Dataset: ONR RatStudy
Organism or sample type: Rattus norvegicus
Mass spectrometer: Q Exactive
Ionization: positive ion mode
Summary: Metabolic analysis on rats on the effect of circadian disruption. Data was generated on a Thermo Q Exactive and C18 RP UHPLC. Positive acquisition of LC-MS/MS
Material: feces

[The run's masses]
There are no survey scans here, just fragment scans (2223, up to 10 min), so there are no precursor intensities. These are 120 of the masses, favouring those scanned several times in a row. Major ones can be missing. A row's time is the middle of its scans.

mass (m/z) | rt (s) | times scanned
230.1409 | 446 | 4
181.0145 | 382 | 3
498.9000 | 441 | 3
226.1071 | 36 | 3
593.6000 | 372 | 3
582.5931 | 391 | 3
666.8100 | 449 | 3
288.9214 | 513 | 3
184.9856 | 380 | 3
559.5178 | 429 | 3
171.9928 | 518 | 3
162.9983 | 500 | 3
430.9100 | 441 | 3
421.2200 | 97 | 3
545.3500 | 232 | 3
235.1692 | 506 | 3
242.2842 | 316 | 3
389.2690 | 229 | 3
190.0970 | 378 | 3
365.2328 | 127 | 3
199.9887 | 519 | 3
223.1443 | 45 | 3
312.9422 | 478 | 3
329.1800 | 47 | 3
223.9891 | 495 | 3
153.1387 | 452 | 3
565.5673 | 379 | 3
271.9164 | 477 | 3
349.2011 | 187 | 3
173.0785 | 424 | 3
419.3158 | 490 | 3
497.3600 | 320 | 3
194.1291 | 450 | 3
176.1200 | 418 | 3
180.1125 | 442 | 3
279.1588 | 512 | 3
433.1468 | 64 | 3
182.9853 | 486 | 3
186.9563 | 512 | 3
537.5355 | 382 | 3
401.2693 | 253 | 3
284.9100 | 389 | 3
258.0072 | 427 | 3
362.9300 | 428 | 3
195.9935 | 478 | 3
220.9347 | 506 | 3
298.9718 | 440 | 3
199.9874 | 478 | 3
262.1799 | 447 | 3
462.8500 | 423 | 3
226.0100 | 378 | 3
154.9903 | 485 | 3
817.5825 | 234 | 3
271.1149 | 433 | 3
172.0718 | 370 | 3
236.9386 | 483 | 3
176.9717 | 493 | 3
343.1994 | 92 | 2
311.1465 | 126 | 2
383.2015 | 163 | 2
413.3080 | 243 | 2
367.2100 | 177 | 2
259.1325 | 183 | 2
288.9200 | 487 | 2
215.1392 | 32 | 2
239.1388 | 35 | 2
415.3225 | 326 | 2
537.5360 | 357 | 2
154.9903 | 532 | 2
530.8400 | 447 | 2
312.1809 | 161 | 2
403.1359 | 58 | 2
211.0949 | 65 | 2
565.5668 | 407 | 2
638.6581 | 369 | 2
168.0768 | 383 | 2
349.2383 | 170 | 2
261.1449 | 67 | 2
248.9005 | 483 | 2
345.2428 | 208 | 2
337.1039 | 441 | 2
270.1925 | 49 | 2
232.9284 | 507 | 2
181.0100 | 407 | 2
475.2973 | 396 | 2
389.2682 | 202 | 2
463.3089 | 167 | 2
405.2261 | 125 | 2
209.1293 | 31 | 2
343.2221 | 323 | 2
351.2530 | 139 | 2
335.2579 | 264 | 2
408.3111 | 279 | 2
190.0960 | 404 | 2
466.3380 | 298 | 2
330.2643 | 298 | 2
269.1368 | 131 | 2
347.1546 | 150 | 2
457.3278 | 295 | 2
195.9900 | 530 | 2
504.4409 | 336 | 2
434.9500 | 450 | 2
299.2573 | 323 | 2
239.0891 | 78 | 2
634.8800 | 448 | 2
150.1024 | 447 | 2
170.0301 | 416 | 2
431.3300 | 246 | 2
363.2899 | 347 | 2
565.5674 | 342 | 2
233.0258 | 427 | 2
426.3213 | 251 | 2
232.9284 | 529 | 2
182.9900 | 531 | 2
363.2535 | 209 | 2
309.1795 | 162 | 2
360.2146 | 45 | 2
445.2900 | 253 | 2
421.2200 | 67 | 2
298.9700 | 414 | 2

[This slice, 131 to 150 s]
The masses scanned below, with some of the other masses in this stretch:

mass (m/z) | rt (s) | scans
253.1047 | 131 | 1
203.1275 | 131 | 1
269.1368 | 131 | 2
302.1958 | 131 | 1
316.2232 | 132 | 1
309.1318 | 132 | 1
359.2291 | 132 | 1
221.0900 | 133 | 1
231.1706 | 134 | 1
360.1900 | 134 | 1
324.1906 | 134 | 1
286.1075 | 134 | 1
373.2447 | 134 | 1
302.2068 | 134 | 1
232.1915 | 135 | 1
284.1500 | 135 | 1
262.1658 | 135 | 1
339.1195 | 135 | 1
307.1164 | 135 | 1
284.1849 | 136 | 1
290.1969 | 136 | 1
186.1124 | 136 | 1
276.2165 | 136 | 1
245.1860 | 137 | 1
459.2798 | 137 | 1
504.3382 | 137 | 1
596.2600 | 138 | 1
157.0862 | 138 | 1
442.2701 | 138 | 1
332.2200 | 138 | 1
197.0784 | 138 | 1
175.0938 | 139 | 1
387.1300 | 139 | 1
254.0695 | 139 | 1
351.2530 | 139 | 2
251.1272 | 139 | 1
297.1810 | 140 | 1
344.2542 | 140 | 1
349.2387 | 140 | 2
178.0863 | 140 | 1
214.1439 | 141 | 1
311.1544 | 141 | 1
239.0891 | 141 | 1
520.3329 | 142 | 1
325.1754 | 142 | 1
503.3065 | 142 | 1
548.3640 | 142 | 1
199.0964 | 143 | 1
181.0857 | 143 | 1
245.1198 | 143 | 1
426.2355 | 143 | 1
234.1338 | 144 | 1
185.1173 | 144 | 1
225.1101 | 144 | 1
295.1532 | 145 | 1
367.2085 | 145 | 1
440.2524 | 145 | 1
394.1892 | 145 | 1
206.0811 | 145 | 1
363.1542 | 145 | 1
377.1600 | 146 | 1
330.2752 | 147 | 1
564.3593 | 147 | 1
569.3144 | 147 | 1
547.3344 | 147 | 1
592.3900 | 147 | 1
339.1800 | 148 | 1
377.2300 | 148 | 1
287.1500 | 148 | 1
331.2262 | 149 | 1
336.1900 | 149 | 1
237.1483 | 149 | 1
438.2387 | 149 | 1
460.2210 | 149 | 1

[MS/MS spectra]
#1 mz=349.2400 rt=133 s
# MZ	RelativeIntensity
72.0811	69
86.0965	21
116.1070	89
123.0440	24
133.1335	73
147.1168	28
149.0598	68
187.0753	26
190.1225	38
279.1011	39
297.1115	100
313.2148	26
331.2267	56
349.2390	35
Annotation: Small ions: 147.1168 C11H15+, 133.1335 C6H17N2O+, 86.0965 C5H12N+, 72.0811 C4H10N+. No confident formula. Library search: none.

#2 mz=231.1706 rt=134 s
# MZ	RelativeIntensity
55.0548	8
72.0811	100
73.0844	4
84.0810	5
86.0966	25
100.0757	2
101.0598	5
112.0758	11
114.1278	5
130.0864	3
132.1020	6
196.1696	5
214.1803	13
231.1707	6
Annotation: Peaks explained: 112.0758 C6H10NO+, 86.0966 C5H12N+, 72.0811 C4H10N+, 55.0548 C4H7+. Ion C11H23N2O3+, likely [M+H]+ of C11H22N2O3; structure open.
Candidates for C11H22N2O3 [M+H]+, with the chance of each: 12% Valylleucine, CC(C)CC(NC(=O)C(N)C(C)C)C(=O)O; 7% ValylIsoleucine, CCC(C)C(NC(=O)C(N)C(C)C)C(=O)O; 81% other

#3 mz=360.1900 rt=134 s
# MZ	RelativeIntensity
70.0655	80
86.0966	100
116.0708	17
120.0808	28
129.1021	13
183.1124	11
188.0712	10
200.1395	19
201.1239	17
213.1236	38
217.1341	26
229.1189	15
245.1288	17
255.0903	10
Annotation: Fragment formulas: 217.1341 C13H17N2O+, 213.1236 C10H17N2O3+, 200.1395 C9H18N3O2+, 120.0808 C8H10N+, 86.0966 C5H12N+, 70.0655 C4H8N+. Likely Phe-Pro-Pro, NC(Cc1ccccc1)C(=O)N1CCCC1C(=O)N1CCCC1C(=O)O or a close isomer (C19H25N3O4, [M+H]+).

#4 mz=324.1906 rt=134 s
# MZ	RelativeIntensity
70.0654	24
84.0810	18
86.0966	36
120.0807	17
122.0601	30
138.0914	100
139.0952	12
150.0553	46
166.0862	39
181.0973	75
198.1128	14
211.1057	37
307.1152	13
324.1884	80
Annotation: Ion formula probably C14H27N3NaO4+. A better scan would help confirm this.

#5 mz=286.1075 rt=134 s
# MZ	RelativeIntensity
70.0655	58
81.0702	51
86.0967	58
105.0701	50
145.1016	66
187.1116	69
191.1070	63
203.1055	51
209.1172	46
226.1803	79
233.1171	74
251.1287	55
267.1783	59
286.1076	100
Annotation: Ion C11H21NNaO4S+, likely [M+Na]+ of C11H21NO4S; structure open. This ion alone may not settle the call.

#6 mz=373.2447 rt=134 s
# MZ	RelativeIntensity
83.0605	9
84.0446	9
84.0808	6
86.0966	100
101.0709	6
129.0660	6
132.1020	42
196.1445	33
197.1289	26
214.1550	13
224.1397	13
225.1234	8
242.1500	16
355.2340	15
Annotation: Losses from the precursor: H2O to 355.2340. Assigned ions: 355.2340 C17H31N4O4+, 242.1500 C11H20N3O3+, 197.1289 C10H17N2O2+, 196.1445 C10H18N3O+, 132.1020 C6H14NO2+, 86.0966 C5H12N+. [M+H]+ of C17H32N4O5; a weak lead is Gln-Leu-Ile, CCC(C)C(NC(=O)C(CC(C)C)NC(=O)C(N)CCC(N)=O)C(=O)O or something close to it.

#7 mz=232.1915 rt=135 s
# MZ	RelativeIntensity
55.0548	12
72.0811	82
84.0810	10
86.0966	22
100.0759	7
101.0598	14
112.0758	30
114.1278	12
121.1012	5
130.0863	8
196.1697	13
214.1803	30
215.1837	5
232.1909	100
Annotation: Ion C12H26NO3+, likely [M+H]+ of C12H25NO3; structure open.

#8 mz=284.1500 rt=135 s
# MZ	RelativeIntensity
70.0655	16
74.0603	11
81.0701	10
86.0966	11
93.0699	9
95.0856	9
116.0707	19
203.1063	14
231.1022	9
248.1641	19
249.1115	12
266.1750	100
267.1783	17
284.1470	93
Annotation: Small ions: 116.0707 C5H10NO2+, 86.0966 C5H12N+, 81.0701 C6H9+, 74.0603 C3H8NO+, 70.0655 C4H8N+. No confident formula. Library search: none.

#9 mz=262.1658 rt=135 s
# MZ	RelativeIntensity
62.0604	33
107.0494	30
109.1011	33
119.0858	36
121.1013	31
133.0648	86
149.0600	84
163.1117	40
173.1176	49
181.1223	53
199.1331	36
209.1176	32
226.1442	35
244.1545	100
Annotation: Losses from the precursor: H2O to 244.1545, 2 H2O to 226.1442. Ion C12H24NO5+, likely [M+H]+ of C12H23NO5; structure open.

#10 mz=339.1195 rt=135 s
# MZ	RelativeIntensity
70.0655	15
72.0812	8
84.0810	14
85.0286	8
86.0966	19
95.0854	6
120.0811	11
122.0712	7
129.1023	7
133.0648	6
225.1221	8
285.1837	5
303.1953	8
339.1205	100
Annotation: Small ions: 120.0811 C8H10N+, 86.0966 C5H12N+, 84.0810 C5H10N+, 72.0812 C4H10N+, 70.0655 C4H8N+. No confident formula. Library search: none.

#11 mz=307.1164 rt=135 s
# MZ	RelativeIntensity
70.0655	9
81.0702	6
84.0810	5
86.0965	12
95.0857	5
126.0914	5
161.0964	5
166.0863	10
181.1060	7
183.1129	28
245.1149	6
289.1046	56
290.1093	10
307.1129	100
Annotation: Small ions: 95.0857 C7H11+, 86.0965 C5H12N+, 84.0810 C5H10N+, 81.0702 C6H9+, 70.0655 C4H8N+. Candidate ion formulas, none certain: C15H16N4NaO2+, score 0.16. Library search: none.

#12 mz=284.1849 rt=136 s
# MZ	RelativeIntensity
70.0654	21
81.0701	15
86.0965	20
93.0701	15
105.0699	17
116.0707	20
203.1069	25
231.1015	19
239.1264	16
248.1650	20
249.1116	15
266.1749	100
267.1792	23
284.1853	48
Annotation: Assigned ions: 266.1749 C15H24NO3+, 248.1650 C15H22NO2+, 203.1069 C13H15O2+, 116.0707 C5H10NO2+, 86.0965 C5H12N+, 70.0654 C4H8N+. Ion formula C15H26NO4+; adduct and structure open.

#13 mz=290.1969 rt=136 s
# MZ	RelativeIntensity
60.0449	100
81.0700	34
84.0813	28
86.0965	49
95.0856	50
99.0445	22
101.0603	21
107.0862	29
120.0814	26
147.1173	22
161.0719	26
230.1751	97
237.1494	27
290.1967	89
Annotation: Losses from the precursor: C2H4O2 to 230.1751. Peaks explained: 230.1751 C12H24NO3+, 95.0856 C7H11+, 60.0449 C2H6NO+. Ion formula probably C14H28NO5+.

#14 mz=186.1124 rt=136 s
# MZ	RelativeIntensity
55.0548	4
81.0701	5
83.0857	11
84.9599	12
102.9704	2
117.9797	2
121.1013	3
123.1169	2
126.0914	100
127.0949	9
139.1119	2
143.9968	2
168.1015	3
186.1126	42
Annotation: Peaks explained: 126.0914 C7H12NO+, 83.0857 C6H11+, 81.0701 C6H9+, 55.0548 C4H7+. Ion C9H16NO3+, likely [M+H]+ of C9H15NO3; structure open.

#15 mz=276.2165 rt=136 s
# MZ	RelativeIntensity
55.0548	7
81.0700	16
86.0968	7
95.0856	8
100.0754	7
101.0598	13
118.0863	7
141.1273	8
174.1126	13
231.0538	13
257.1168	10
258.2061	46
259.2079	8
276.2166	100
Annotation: Fragments: 258.2061 C14H28NO3+, 81.0700 C6H9+. Ion formula probably C14H30NO4+.

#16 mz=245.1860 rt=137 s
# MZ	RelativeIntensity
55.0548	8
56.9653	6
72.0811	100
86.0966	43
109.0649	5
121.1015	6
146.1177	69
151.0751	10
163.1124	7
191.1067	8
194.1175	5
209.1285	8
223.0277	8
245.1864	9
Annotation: Assigned ions: 146.1177 C7H16NO2+, 86.0966 C5H12N+, 72.0811 C4H10N+, 55.0548 C4H7+. Ion C12H25N2O3+, likely [M+H]+ of C12H24N2O3; structure open.
Candidates for C12H24N2O3 [M+H]+, with the chance of each: 11% COC(=O)C(CC(C)C)NC(=O)C(N)C(C)C; 89% other

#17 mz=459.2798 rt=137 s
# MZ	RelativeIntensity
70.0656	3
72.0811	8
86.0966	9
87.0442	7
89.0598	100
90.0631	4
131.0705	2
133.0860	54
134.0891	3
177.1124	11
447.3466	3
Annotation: Fragment formulas: 177.1124 C8H17O4+, 133.0860 C6H13O3+, 89.0598 C4H9O2+. [M+H]+ of C20H42O11, probably decaethylene glycol, OCCOCCOCCOCCOCCOCCOCCOCCOCCOCCO.
Candidates for C20H42O11 [M+H]+, with the chance of each: 89% decaethylene glycol, OCCOCCOCCOCCOCCOCCOCCOCCOCCOCCO; 11% other

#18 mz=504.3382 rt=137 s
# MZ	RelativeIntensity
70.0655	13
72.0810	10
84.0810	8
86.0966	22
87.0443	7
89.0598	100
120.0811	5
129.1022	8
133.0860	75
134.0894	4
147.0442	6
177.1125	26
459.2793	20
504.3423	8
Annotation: Losses from the precursor: C2H7N to 459.2793. Fragments: 133.0860 C6H13O3+, 89.0598 C4H9O2+. Ion formula probably C22H50NO11+.

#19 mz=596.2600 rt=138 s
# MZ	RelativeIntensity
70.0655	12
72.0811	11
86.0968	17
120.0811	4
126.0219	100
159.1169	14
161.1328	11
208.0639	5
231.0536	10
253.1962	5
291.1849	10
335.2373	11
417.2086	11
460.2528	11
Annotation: Assigned ions: 159.1169 C12H15+, 126.0219 C2H8NO3S+, 86.0968 C5H12N+. Ion C26H46NO10S2+, likely [M+H]+ of C26H45NO10S2; structure open.

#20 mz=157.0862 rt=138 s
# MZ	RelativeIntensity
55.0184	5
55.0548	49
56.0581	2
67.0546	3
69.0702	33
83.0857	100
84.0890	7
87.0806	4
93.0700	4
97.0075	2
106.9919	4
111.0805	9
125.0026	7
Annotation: Fragments: 111.0805 C7H11O+, 83.0857 C6H11+, 69.0702 C5H9+, 55.0548 C4H7+. Ion formula C8H13O3+; adduct and structure open.

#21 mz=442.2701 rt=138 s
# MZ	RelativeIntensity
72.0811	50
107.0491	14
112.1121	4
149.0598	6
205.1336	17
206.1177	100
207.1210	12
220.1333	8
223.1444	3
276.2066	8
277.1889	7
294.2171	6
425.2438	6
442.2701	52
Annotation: Assigned ions: 206.1177 C12H16NO2+, 72.0811 C4H10N+. Ion C25H36N3O4+, likely [M+H]+ of C25H35N3O4; structure open.
Candidates for C25H35N3O4 [M+H]+, with the chance of each: 17% NCCCCN(CCCNC(=O)CCc1ccc(O)cc1)C(=O)CCc1ccc(O)cc1 (in silico); 3% O=C(CCc1ccc(O)cc1)NCCCCNCCCNC(=O)CCc1ccc(O)cc1 (in silico); 80% other

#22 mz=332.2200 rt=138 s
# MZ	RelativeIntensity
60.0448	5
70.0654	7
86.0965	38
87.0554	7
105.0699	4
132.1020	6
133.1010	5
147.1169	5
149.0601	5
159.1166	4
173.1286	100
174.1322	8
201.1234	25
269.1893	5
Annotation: Assigned product ions: 201.1234 C9H17N2O3+, 173.1286 C8H17N2O2+, 86.0965 C5H12N+. [M+H]+ of C15H29N3O5; a weak lead is Ser-Ile-Leu, CCC(C)C(NC(=O)C(N)CO)C(=O)NC(CC(C)C)C(=O)O or something close to it. Class: Carboxylic acids and derivatives.

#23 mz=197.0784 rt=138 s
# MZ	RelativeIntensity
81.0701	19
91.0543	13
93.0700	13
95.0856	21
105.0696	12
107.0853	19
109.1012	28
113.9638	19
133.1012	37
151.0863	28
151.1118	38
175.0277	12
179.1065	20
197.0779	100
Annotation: Assigned ions: 95.0856 C7H11+, 91.0543 C7H7+, 81.0701 C6H9+. Ion C8H14NaO4+, likely [M+Na]+ of C8H14O4; structure open.

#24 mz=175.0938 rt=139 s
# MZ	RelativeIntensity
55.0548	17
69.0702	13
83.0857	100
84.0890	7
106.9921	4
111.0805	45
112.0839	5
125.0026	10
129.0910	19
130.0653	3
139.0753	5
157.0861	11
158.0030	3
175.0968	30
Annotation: Ion formula probably C6H16NaO4+. This ion alone may not settle the call.

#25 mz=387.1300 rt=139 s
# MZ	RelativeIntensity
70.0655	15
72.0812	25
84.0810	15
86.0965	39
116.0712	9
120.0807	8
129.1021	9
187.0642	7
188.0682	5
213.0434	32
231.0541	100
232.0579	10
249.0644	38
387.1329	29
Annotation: Small ions: 116.0712 C5H10NO2+, 86.0965 C5H12N+, 84.0810 C5H10N+, 72.0812 C4H10N+, 70.0655 C4H8N+. Candidate ion formulas, none certain: C18H19N4O6+, score 0.34. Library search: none.

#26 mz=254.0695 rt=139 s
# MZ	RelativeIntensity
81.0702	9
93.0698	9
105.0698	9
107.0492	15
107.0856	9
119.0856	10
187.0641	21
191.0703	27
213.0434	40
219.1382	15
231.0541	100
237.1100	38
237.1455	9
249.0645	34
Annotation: Small ions: 119.0856 C9H11+, 107.0856 C8H11+, 105.0698 C8H9+, 93.0698 C7H9+, 81.0702 C6H9+. No confident formula. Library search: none.

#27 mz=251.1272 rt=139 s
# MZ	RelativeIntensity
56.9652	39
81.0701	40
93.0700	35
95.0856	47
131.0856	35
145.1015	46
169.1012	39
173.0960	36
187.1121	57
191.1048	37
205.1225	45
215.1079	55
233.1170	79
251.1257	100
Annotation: Losses from the precursor: H2O to 233.1170, CH2O2 to 205.1225, CH2O2 + H2O to 187.1121. Small ions: 145.1015 C11H13+, 131.0856 C10H11+, 95.0856 C7H11+, 93.0700 C7H9+, 81.0701 C6H9+. No confident formula. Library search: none.

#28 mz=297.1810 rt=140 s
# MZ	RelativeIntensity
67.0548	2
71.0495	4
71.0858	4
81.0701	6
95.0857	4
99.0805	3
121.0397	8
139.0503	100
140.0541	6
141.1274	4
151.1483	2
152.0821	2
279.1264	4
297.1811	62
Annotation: Ion formula probably C15H25N2O4+. This spectrum alone may not be enough to confirm it.

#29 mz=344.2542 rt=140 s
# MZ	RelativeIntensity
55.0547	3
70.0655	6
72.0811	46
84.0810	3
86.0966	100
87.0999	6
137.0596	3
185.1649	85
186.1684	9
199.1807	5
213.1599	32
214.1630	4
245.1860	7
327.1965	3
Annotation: Assigned product ions: 213.1599 C11H21N2O2+, 185.1649 C10H21N2O+, 86.0966 C5H12N+, 72.0811 C4H10N+. Ion C17H34N3O4+, likely [M+H]+ of C17H33N3O4; structure open. Class: Polypeptides.
Candidates for C17H33N3O4 [M+H]+, with the chance of each: 6% Val-Ile-Ile, CCC(C)C(NC(=O)C(NC(=O)C(N)C(C)C)C(C)CC)C(=O)O; 4% Val-Ile-Leu, CCC(C)C(NC(=O)C(N)C(C)C)C(=O)NC(CC(C)C)C(=O)O; 3% Val-Leu-Ile, CCC(C)C(NC(=O)C(CC(C)C)NC(=O)C(N)C(C)C)C(=O)O; 87% other

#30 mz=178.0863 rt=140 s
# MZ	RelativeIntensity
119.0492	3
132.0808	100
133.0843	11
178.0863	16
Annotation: Ion C10H12NO2+, likely [M+H]+ of C10H11NO2; structure open.
Candidates for C10H11NO2 [M+H]+, with the chance of each: 44% 1,2,3,4-tetrahydroquinoline-2-carboxylic acid, O=C(O)C1CCc2ccccc2N1; 4% 1,2,3,4-tetrahydroquinolin-2-yl formate, O=COC1CCc2ccccc2N1; 52% other

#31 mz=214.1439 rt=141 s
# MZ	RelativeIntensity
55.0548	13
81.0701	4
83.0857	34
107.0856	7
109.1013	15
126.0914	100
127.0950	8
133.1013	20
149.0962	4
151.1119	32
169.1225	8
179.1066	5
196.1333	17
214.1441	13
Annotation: Fragment formulas: 196.1333 C11H18NO2+, 151.1119 C10H15O+, 133.1013 C10H13+, 126.0914 C7H12NO+, 109.1013 C8H13+, 83.0857 C6H11+. Ion formula C11H20NO3+; adduct and structure open.

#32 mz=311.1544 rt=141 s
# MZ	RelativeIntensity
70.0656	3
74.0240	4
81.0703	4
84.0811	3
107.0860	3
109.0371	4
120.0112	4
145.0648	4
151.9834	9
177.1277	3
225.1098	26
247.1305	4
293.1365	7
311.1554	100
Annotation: Small ions: 107.0860 C8H11+, 84.0811 C5H10N+, 81.0703 C6H9+, 74.0240 C2H4NO2+, 70.0656 C4H8N+. No confident formula. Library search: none.

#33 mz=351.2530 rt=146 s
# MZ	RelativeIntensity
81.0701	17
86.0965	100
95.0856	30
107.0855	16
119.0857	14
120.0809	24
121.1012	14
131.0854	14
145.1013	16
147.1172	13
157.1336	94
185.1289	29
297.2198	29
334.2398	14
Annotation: Small ions: 120.0809 C8H10N+, 107.0855 C8H11+, 95.0856 C7H11+, 86.0965 C5H12N+, 81.0701 C6H9+. No confident formula. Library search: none.

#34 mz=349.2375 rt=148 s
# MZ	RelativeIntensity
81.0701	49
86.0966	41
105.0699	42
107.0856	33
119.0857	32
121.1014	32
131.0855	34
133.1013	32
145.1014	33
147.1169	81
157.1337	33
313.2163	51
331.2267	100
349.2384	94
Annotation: Losses from the precursor: H2O to 331.2267, 2 H2O to 313.2163. Small ions: 147.1169 C11H15+, 131.0855 C10H11+, 105.0699 C8H9+, 86.0966 C5H12N+, 81.0701 C6H9+. No confident formula. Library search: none.

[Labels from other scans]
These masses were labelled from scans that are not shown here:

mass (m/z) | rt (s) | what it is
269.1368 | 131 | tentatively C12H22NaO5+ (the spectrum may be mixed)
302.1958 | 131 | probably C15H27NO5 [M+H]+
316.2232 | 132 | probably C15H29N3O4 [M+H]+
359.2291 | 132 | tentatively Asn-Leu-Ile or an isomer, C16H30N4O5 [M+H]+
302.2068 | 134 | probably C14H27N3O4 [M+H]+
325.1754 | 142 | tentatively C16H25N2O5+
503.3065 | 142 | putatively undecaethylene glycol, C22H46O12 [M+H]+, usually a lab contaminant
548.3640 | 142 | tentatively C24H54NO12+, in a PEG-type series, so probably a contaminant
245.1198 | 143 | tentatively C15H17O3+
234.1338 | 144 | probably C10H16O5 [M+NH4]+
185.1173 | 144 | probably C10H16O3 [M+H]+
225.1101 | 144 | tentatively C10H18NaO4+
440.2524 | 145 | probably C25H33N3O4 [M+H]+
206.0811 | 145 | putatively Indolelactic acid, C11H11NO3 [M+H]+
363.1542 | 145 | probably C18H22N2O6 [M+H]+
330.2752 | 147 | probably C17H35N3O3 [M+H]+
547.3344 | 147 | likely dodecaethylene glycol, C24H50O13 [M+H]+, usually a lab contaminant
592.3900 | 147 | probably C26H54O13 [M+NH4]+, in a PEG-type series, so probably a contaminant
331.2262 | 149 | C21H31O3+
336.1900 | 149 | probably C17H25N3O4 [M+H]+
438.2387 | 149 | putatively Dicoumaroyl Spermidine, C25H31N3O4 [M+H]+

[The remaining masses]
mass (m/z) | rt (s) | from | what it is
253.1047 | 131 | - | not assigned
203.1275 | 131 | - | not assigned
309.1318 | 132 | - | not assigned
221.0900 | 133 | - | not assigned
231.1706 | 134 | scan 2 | probably C11H22N2O3 [M+H]+
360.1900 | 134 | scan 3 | likely Phe-Pro-Pro or an isomer, C19H25N3O4 [M+H]+
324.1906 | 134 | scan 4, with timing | probably [M+Na]+ of the molecule that gives 302.2068 (C14H27N3O4)
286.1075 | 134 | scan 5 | probably C11H21NO4S [M+Na]+
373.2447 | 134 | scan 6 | tentatively Gln-Leu-Ile or an isomer, C17H32N4O5 [M+H]+
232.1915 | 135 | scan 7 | probably C12H25NO3 [M+H]+
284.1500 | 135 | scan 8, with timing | probably [M+Na]+ of the molecule that gives 262.1658 (C12H23NO5)
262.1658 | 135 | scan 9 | probably C12H23NO5 [M+H]+
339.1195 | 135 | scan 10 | not assigned
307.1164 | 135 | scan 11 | not assigned
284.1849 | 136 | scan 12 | C15H26NO4+
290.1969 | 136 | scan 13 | tentatively C14H28NO5+
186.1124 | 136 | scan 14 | probably C9H15NO3 [M+H]+
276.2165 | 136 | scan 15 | tentatively C14H30NO4+
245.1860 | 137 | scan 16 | probably C12H24N2O3 [M+H]+
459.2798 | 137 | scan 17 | likely decaethylene glycol, C20H42O11 [M+H]+, usually a lab contaminant
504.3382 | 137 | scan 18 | tentatively C22H50NO11+, in a PEG-type series, so probably a contaminant
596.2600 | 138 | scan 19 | probably C26H45NO10S2 [M+H]+
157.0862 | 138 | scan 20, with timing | probably [M+H-H2O]+ of the molecule that gives 197.0784 (C8H14O4)
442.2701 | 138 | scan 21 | probably C25H35N3O4 [M+H]+
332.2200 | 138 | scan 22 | tentatively Ser-Ile-Leu or an isomer, C15H29N3O5 [M+H]+
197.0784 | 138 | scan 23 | probably C8H14O4 [M+Na]+
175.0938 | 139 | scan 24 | tentatively C6H16NaO4+
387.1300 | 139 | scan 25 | not assigned
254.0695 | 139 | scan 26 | not assigned
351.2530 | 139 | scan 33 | not assigned
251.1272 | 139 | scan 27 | not assigned
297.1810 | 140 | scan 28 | tentatively C15H25N2O4+
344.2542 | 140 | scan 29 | probably C17H33N3O4 [M+H]+
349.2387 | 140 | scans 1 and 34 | not assigned
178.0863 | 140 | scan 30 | probably C10H11NO2 [M+H]+
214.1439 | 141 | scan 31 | C11H20NO3+
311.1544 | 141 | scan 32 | not assigned
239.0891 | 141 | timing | probably [M+Na]+ of the molecule that gives 234.1338 (C10H16O5)
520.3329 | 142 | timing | probably [M+NH4]+ of the molecule that gives 503.3065 (putatively undecaethylene glycol), usually a lab contaminant
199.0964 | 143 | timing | probably [M+H-H2O]+ of the molecule that gives 234.1338 (C10H16O5)
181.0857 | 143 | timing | probably [M+H-2H2O]+ of the molecule that gives 234.1338 (C10H16O5)
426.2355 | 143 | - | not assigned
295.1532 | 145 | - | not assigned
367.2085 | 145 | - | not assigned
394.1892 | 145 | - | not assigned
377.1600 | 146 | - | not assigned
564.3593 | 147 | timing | probably [M+NH4]+ of the molecule that gives 547.3344 (likely dodecaethylene glycol), usually a lab contaminant
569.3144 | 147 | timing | probably [M+Na]+ of the molecule that gives 547.3344 (likely dodecaethylene glycol), usually a lab contaminant
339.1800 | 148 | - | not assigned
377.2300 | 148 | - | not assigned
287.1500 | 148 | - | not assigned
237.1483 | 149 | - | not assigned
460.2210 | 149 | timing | probably [M+Na]+ of the molecule that gives 438.2387 (putatively Dicoumaroyl Spermidine)

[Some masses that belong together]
- At 134 s, 2 masses probably come from one molecule, C14H27N3O4: 302.2068 [M+H]+ and 324.1906 [M+Na]+.
- At 135 s, 2 masses probably come from one molecule, C12H23NO5: 262.1658 [M+H]+ and 284.1500 [M+Na]+.
- At 138 s, 2 masses probably come from one molecule, C8H14O4: 197.0784 [M+Na]+ and 157.0862 [M+H-H2O]+.
- At 142 s, 2 masses probably come from one molecule, putatively undecaethylene glycol (C22H46O12), usually a lab contaminant: 503.3065 [M+H]+ and 520.3329 [M+NH4]+.
- At 144 s, 4 masses probably come from one molecule, C10H16O5: 234.1338 [M+NH4]+, 239.0891 [M+Na]+, 199.0964 [M+H-H2O]+ and 181.0857 [M+H-2H2O]+.
- At 147 s, 3 masses probably come from one molecule, likely dodecaethylene glycol (C24H50O13), usually a lab contaminant: 547.3344 [M+H]+, 569.3144 [M+Na]+ and 564.3593 [M+NH4]+.
- At 149 s, 2 masses probably come from one molecule, putatively Dicoumaroyl Spermidine (C25H31N3O4): 438.2387 [M+H]+ and 460.2210 [M+Na]+.